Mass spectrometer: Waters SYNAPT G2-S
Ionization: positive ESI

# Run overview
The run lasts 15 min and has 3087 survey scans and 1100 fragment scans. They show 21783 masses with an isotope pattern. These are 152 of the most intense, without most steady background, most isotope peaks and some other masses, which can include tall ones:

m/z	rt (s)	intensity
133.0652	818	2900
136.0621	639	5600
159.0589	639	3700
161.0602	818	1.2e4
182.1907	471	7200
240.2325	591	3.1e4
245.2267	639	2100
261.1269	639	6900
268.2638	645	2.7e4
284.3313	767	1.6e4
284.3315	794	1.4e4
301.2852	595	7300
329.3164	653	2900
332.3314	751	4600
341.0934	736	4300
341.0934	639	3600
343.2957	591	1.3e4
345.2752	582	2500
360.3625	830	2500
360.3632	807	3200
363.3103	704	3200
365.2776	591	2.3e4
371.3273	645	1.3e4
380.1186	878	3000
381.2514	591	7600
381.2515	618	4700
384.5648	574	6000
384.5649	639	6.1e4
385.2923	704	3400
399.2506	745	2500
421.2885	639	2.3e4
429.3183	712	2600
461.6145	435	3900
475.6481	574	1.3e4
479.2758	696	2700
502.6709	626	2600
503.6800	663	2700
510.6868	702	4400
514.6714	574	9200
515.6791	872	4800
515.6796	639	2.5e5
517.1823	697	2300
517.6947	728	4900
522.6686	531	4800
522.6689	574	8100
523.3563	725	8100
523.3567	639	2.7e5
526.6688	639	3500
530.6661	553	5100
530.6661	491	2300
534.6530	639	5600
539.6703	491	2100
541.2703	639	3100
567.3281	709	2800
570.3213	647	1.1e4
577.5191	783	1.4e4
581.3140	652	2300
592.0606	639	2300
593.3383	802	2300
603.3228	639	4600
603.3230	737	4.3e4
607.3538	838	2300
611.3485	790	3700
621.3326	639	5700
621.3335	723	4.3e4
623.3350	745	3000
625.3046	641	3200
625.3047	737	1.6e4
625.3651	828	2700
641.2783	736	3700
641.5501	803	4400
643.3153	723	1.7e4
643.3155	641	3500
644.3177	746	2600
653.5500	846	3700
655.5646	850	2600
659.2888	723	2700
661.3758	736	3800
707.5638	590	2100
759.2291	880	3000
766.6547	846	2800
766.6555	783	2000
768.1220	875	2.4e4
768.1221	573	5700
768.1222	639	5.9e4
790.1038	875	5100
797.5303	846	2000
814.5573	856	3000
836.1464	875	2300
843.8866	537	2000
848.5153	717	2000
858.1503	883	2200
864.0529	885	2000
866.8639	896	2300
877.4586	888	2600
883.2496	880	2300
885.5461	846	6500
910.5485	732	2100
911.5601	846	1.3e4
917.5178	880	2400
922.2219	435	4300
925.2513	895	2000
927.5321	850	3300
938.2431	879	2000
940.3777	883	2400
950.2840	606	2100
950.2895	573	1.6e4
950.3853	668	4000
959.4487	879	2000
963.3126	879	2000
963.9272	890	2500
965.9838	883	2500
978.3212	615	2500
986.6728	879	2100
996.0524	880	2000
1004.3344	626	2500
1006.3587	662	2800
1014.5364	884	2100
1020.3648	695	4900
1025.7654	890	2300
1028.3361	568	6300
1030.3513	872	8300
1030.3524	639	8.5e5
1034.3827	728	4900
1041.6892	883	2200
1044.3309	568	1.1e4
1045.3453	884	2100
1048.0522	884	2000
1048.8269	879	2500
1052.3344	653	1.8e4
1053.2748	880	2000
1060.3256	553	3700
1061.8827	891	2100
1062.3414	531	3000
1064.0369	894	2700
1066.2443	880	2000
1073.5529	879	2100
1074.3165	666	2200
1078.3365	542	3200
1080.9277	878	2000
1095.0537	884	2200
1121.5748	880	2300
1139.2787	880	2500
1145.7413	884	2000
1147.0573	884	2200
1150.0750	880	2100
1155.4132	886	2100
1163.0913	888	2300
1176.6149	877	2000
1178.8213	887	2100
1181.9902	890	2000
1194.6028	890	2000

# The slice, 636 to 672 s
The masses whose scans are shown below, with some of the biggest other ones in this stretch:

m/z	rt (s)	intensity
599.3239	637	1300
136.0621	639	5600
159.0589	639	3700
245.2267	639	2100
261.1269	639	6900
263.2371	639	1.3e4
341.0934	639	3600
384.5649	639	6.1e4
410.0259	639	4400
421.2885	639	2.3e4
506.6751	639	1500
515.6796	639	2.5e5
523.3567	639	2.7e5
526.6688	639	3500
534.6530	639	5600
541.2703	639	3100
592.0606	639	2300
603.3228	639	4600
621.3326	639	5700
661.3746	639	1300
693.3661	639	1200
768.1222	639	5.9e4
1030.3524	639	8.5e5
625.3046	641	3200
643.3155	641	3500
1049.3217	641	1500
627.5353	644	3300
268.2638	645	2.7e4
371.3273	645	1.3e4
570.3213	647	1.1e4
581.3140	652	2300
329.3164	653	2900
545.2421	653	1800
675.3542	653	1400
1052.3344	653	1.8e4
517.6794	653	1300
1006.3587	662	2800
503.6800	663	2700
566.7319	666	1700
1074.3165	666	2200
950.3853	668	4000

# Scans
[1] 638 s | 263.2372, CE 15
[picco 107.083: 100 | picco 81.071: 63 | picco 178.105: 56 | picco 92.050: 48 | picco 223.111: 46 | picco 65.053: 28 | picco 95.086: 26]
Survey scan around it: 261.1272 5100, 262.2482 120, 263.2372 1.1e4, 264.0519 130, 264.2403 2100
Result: Best ion formula, uncertain: C18H31O+. The call may need more than this one scan.

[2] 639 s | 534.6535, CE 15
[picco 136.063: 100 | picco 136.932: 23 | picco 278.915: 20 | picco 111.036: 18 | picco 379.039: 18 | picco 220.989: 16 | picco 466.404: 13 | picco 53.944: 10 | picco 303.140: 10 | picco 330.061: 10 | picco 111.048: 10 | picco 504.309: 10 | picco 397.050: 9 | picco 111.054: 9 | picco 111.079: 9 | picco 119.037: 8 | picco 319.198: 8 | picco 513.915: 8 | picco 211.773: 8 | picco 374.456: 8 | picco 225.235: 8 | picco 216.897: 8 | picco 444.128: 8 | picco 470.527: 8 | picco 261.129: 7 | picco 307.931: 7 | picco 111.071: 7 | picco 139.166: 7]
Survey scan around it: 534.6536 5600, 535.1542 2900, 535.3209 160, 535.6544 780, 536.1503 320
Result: Reads as multiply charged ion. Another ion of the same compound would help confirm this.

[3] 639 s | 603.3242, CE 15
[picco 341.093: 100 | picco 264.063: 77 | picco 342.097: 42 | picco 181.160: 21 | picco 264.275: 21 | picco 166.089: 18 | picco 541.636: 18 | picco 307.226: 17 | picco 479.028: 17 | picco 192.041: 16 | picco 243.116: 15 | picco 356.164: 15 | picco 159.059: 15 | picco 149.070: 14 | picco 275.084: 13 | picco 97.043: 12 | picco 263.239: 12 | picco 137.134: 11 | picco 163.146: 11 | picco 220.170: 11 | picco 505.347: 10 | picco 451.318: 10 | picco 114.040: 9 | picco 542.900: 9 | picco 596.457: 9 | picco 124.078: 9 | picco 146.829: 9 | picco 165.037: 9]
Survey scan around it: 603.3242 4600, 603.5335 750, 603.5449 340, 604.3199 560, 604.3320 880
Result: Precursor loses H3PO4 to 505.347. Tentatively CCCCCC=CCC=CCCCCCCCC(=O)SCCNC(=O)CCNC(=O)C(O)C(C)(C)COP(=O)(O)O or a related isomer (C29H53N2O8PS, [M+H-H2O]+). Another ion of the same compound would help confirm this.

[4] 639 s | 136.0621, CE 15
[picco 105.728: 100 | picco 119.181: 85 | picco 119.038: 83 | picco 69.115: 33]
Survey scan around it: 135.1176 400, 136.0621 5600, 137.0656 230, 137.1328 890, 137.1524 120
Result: The ion is C5H6N5+. A better scan would help confirm this. Some main peaks are unassigned, so the spectrum may be mixed.

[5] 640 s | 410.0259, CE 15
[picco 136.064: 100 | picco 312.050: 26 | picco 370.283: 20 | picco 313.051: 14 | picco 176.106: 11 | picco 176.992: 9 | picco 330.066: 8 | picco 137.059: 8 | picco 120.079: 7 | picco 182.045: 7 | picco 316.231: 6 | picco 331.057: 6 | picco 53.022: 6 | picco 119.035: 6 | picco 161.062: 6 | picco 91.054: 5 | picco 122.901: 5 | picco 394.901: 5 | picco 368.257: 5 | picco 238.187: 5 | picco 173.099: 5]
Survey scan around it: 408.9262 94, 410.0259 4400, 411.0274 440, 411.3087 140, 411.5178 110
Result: Precursor loses H3PO4 to 312.050. Best ion formula, uncertain: C10H14N5O9P2+.

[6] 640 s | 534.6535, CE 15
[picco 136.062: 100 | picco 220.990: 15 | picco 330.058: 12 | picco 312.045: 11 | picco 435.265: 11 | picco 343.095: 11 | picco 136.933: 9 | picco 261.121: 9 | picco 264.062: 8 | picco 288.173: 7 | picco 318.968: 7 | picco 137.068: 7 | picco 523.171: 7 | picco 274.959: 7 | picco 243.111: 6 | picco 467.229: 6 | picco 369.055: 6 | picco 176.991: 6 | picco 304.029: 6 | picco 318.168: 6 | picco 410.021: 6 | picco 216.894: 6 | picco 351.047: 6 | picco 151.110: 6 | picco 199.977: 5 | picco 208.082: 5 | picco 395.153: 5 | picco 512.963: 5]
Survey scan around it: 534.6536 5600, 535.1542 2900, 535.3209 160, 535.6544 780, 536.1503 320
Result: Reads as multiply charged ion. Another ion of the same compound would help confirm this.

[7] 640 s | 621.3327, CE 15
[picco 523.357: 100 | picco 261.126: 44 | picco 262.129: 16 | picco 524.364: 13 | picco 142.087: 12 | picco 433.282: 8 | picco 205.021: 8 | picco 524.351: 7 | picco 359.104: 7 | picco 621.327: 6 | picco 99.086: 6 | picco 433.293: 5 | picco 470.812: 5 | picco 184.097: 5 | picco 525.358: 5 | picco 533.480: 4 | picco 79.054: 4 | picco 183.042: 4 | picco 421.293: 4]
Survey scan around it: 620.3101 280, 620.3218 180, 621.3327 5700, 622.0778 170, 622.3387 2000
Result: Precursor loses H3PO4 to 523.357. Assigned product ions: 523.357 C29H51N2O4S+, 184.097 C9H14NO3+, 142.087 C7H12NO2+, 79.054 C6H7+. Tentatively CCCCCC=CCC=CCCCCCCCC(=O)SCCNC(=O)CCNC(=O)C(O)C(C)(C)COP(=O)(O)O or a related isomer (C29H53N2O8PS, [M+H]+). Class: Carboxylic acids and derivatives.
Structure candidates for C29H53N2O8PS [M+H]+, most likely first:
- CCCCCC=CCC=CCCCCCCCC(=O)SCCNC(=O)CCNC(=O)C(O)C(C)(C)COP(=O)(O)O, p=40%
- none of these, p=60%

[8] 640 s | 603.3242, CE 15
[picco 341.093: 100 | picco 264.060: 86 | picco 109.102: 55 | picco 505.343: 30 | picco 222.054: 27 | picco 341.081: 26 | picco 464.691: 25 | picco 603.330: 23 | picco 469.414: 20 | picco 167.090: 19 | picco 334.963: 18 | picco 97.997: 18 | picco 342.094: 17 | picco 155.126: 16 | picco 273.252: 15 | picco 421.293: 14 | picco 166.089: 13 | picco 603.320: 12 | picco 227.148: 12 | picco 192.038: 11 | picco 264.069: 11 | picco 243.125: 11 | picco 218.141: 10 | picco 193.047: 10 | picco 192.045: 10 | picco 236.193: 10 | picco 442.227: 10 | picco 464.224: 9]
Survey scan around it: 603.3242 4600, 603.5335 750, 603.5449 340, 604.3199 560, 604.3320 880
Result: Precursor loses H3PO4 to 505.343. Tentatively CCCCCC=CCC=CCCCCCCCC(=O)SCCNC(=O)CCNC(=O)C(O)C(C)(C)COP(=O)(O)O or a related isomer (C29H53N2O8PS, [M+H-H2O]+). Another ion of the same compound would help confirm this.

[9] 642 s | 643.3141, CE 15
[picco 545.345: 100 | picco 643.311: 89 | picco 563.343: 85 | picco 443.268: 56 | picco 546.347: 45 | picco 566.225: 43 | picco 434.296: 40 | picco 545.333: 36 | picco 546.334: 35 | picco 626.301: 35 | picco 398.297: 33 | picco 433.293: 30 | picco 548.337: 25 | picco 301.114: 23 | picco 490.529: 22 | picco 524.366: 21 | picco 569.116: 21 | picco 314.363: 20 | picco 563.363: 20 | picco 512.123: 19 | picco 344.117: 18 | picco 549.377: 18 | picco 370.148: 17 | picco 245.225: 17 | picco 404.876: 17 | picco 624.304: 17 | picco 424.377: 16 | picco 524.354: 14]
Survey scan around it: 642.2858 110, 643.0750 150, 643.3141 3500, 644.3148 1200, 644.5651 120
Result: Appears at about the same time as scan 7, and together they fit one molecule, C29H53N2O8PS, as [M+H]+ there and [M+Na]+ here. Precursor loses HPO3 to 563.343, H3PO4 to 545.333. Tentatively CCCCCC=CCC=CCCCCCCCC(=O)SCCNC(=O)CCNC(=O)C(O)C(C)(C)COP(=O)(O)O or a related isomer (C29H53N2O8PS, [M+Na]+). Class: Carboxylic acids and derivatives. Another ion of the same compound would help confirm this.

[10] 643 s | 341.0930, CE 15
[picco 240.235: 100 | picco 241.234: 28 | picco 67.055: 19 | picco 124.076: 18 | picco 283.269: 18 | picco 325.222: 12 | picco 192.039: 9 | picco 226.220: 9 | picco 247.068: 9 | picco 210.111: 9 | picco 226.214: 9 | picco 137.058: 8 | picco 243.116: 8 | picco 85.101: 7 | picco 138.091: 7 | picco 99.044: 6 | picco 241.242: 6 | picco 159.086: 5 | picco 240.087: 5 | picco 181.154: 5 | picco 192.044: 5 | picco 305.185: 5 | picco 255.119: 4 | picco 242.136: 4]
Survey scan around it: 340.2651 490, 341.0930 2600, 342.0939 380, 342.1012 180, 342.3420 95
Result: Appears at about the same time as scan 3, whose fragments include this mass, so it may be a piece broken off in the ion source. From this scan alone: Formula: undetermined. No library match.

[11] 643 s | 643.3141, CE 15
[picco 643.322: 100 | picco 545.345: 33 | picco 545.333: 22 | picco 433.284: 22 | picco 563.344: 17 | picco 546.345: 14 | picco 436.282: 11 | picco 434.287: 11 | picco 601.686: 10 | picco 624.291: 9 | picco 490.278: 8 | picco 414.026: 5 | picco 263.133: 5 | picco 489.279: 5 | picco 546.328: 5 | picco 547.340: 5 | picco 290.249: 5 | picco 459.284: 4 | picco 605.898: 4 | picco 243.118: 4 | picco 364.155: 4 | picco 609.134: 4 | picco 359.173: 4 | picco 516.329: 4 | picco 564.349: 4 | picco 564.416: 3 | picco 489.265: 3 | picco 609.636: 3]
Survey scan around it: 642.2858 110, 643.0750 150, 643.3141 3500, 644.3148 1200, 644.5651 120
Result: Comes out with scan 7, and together they fit one molecule, C29H53N2O8PS, as [M+H]+ there and [M+Na]+ here. From this scan alone: Precursor loses HPO3 to 563.344, H3PO4 to 545.333. Formula: undetermined. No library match.

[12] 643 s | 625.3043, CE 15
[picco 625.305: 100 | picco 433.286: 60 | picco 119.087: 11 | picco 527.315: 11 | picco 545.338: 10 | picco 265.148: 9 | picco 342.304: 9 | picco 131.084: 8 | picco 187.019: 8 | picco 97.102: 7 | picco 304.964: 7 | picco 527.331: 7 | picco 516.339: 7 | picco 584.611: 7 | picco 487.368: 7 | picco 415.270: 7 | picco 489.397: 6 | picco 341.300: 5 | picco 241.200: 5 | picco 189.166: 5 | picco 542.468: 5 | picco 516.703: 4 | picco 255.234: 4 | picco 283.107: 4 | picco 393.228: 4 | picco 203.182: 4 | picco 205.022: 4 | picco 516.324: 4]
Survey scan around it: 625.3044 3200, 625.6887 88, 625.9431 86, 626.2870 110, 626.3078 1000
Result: Precursor loses H3PO4 to 527.331. Formula: undetermined. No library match.

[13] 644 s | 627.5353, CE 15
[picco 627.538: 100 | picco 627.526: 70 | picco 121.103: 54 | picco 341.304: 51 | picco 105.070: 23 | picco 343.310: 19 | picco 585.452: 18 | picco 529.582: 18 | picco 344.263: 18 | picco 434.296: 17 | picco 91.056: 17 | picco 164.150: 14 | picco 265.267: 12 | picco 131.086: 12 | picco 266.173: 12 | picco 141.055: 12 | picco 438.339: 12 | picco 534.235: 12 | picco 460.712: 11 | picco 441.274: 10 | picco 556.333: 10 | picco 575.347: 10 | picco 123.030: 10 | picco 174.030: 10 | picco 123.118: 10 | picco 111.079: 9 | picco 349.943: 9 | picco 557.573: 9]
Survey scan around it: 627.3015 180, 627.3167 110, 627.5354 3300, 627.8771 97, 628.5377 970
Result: Formula: undetermined. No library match.

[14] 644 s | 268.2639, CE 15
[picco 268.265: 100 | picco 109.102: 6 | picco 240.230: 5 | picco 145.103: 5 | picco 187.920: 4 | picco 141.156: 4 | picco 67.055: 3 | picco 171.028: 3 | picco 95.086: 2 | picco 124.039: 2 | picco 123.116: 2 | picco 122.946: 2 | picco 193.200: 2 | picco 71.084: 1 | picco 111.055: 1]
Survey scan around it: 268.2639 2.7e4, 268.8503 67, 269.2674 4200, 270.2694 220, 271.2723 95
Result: Precursor loses C2H4 to 240.230. Best ion formula, uncertain: C17H34NO+. A better scan would help confirm this.

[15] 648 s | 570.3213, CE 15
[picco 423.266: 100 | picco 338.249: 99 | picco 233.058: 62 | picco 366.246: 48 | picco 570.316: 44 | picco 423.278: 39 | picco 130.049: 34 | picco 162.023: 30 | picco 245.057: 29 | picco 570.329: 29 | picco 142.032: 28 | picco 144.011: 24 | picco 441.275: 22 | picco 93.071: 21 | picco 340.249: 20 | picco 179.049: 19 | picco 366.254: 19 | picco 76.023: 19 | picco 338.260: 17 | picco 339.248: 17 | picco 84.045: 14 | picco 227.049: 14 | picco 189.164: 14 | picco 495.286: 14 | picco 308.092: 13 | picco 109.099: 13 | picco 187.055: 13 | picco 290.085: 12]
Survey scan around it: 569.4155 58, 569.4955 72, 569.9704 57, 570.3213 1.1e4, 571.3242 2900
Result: Precursor loses C2H5NO2 to 495.286, C5H7NO3 to 441.275. Candidate ion formulas, none certain: C29H49NO8P+ 0.38. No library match.

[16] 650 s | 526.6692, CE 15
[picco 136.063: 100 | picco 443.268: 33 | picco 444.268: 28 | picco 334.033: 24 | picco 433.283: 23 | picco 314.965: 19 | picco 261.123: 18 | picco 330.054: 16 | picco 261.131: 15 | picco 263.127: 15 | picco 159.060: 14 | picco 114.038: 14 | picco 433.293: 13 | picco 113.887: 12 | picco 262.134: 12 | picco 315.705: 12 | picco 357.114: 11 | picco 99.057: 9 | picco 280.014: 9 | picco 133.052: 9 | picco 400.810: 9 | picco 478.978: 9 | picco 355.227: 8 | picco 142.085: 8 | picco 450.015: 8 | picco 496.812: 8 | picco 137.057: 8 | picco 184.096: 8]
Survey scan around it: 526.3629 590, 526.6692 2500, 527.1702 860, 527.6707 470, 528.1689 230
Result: Reads as multiply charged ion. Another ion of the same compound would help confirm this.

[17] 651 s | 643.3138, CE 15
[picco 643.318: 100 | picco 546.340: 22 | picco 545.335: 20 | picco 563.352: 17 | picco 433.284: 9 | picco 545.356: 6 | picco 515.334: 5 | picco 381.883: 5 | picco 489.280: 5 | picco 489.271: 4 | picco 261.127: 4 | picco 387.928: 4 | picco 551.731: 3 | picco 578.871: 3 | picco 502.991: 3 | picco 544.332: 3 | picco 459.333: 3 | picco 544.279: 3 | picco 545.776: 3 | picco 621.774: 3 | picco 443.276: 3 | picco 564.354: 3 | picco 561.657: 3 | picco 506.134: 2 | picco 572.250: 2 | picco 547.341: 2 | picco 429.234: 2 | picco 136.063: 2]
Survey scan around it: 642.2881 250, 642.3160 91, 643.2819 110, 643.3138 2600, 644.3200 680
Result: Comes out with scan 7, and the two masses fit one molecule, C29H53N2O8PS, as [M+H]+ there and [M+Na]+ here. That would make the ion C29H53N2NaO8PS+.

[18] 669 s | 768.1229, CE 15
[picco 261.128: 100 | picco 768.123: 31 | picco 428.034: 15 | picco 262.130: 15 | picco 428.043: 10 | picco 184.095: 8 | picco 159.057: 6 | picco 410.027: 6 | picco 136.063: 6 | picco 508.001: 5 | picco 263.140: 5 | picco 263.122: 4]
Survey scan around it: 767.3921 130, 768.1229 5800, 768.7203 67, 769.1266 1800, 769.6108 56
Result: [M+H]+ of C21H36N7O16P3S: Coenzyme a, CC(C)(COP(=O)(O)OP(=O)(O)OCC1OC(n2cnc3c(N)ncnc32)C(O)C1OP(=O)(O)O)C(O)C(=O)NCCC(=O)NCCS, or an isomer much like it. Class: Purine nucleotides.
Structure candidates for C21H36N7O16P3S [M+H]+, most likely first:
- Coenzyme a, CC(C)(COP(=O)(O)OP(=O)(O)OCC1OC(n2cnc3c(N)ncnc32)C(O)C1OP(=O)(O)O)C(O)C(=O)NCCC(=O)NCCS, p=49%
- none of these, p=51%

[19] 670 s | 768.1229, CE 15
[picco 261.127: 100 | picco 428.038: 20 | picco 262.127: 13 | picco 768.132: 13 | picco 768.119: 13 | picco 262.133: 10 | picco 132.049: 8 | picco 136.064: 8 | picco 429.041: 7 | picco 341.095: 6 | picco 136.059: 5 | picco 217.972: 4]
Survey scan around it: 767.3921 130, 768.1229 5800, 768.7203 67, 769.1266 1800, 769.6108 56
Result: [M+H]+ of C21H36N7O16P3S: Coenzyme a, CC(C)(COP(=O)(O)OP(=O)(O)OCC1OC(n2cnc3c(N)ncnc32)C(O)C1OP(=O)(O)O)C(O)C(=O)NCCC(=O)NCCS, or an isomer much like it. Class: Purine nucleotides.
Structure candidates for C21H36N7O16P3S [M+H]+, most likely first:
- Coenzyme a, CC(C)(COP(=O)(O)OP(=O)(O)OCC1OC(n2cnc3c(N)ncnc32)C(O)C1OP(=O)(O)O)C(O)C(=O)NCCC(=O)NCCS, p=49%
- none of these, p=51%

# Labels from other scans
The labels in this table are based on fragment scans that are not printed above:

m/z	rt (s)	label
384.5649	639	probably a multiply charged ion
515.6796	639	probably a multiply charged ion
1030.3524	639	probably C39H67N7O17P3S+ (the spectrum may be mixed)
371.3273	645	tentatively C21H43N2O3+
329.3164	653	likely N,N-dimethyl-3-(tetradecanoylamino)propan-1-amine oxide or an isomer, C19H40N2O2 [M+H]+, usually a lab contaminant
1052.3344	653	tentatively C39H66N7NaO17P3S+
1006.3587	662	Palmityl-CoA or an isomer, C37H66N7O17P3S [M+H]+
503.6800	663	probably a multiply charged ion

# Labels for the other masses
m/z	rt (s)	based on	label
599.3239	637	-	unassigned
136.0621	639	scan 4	probably C5H6N5+ (the spectrum may be mixed)
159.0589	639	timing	probably an in-source fragment of the molecule that gives 603.3228 (C29H53N2O8PS)
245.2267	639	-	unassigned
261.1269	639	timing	probably an in-source fragment of the molecule that gives 768.1222 (Coenzyme a or an isomer)
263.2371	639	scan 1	tentatively C18H31O+
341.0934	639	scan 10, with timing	probably an in-source fragment of the molecule that gives 603.3228 (C29H53N2O8PS)
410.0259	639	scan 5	tentatively C10H14N5O9P2+
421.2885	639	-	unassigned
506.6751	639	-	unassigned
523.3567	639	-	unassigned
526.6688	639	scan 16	probably a multiply charged ion
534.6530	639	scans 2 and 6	probably a multiply charged ion
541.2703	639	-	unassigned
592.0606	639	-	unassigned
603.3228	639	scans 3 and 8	tentatively CCCCCC=CCC=CCCCCCCCC(=O)SCCNC(=O)CCNC(=O)C(O)C(C)(C)COP(=O)(O)O or an isomer, C29H53N2O8PS [M+H-H2O]+
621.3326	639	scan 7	tentatively CCCCCC=CCC=CCCCCCCCC(=O)SCCNC(=O)CCNC(=O)C(O)C(C)(C)COP(=O)(O)O or an isomer, C29H53N2O8PS [M+H]+
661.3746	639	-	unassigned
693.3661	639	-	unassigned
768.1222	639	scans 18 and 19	Coenzyme a or an isomer, C21H36N7O16P3S [M+H]+
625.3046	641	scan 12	unassigned
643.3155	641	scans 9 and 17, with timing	probably [M+Na]+ of the molecule that gives 621.3326 (C29H53N2O8PS)
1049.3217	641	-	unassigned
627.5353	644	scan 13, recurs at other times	unassigned (perhaps background, or a peak's tail)
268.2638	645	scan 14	tentatively C17H34NO+
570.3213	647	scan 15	unassigned
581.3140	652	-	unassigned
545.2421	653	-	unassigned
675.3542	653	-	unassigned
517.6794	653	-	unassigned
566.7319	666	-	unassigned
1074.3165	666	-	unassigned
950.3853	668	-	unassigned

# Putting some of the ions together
- At 639 s, 2 masses probably come from one molecule, Coenzyme a or an isomer (C21H36N7O16P3S): 768.1222 [M+H]+ and 261.1269 fragment.
- At 639 s, 2 masses probably come from one molecule, tentatively CCCCCC=CCC=CCCCCCCCC(=O)SCCNC(=O)CCNC(=O)C(O)C(C)(C)COP(=O)(O)O or an isomer (C29H53N2O8PS): 621.3326 [M+H]+ and 643.3155 [M+Na]+.
- At 639 s, 3 masses probably come from one molecule, tentatively CCCCCC=CCC=CCCCCCCCC(=O)SCCNC(=O)CCNC(=O)C(O)C(C)(C)COP(=O)(O)O or an isomer (C29H53N2O8PS): 603.3228 [M+H-H2O]+, 159.0589 fragment and 341.0934 fragment.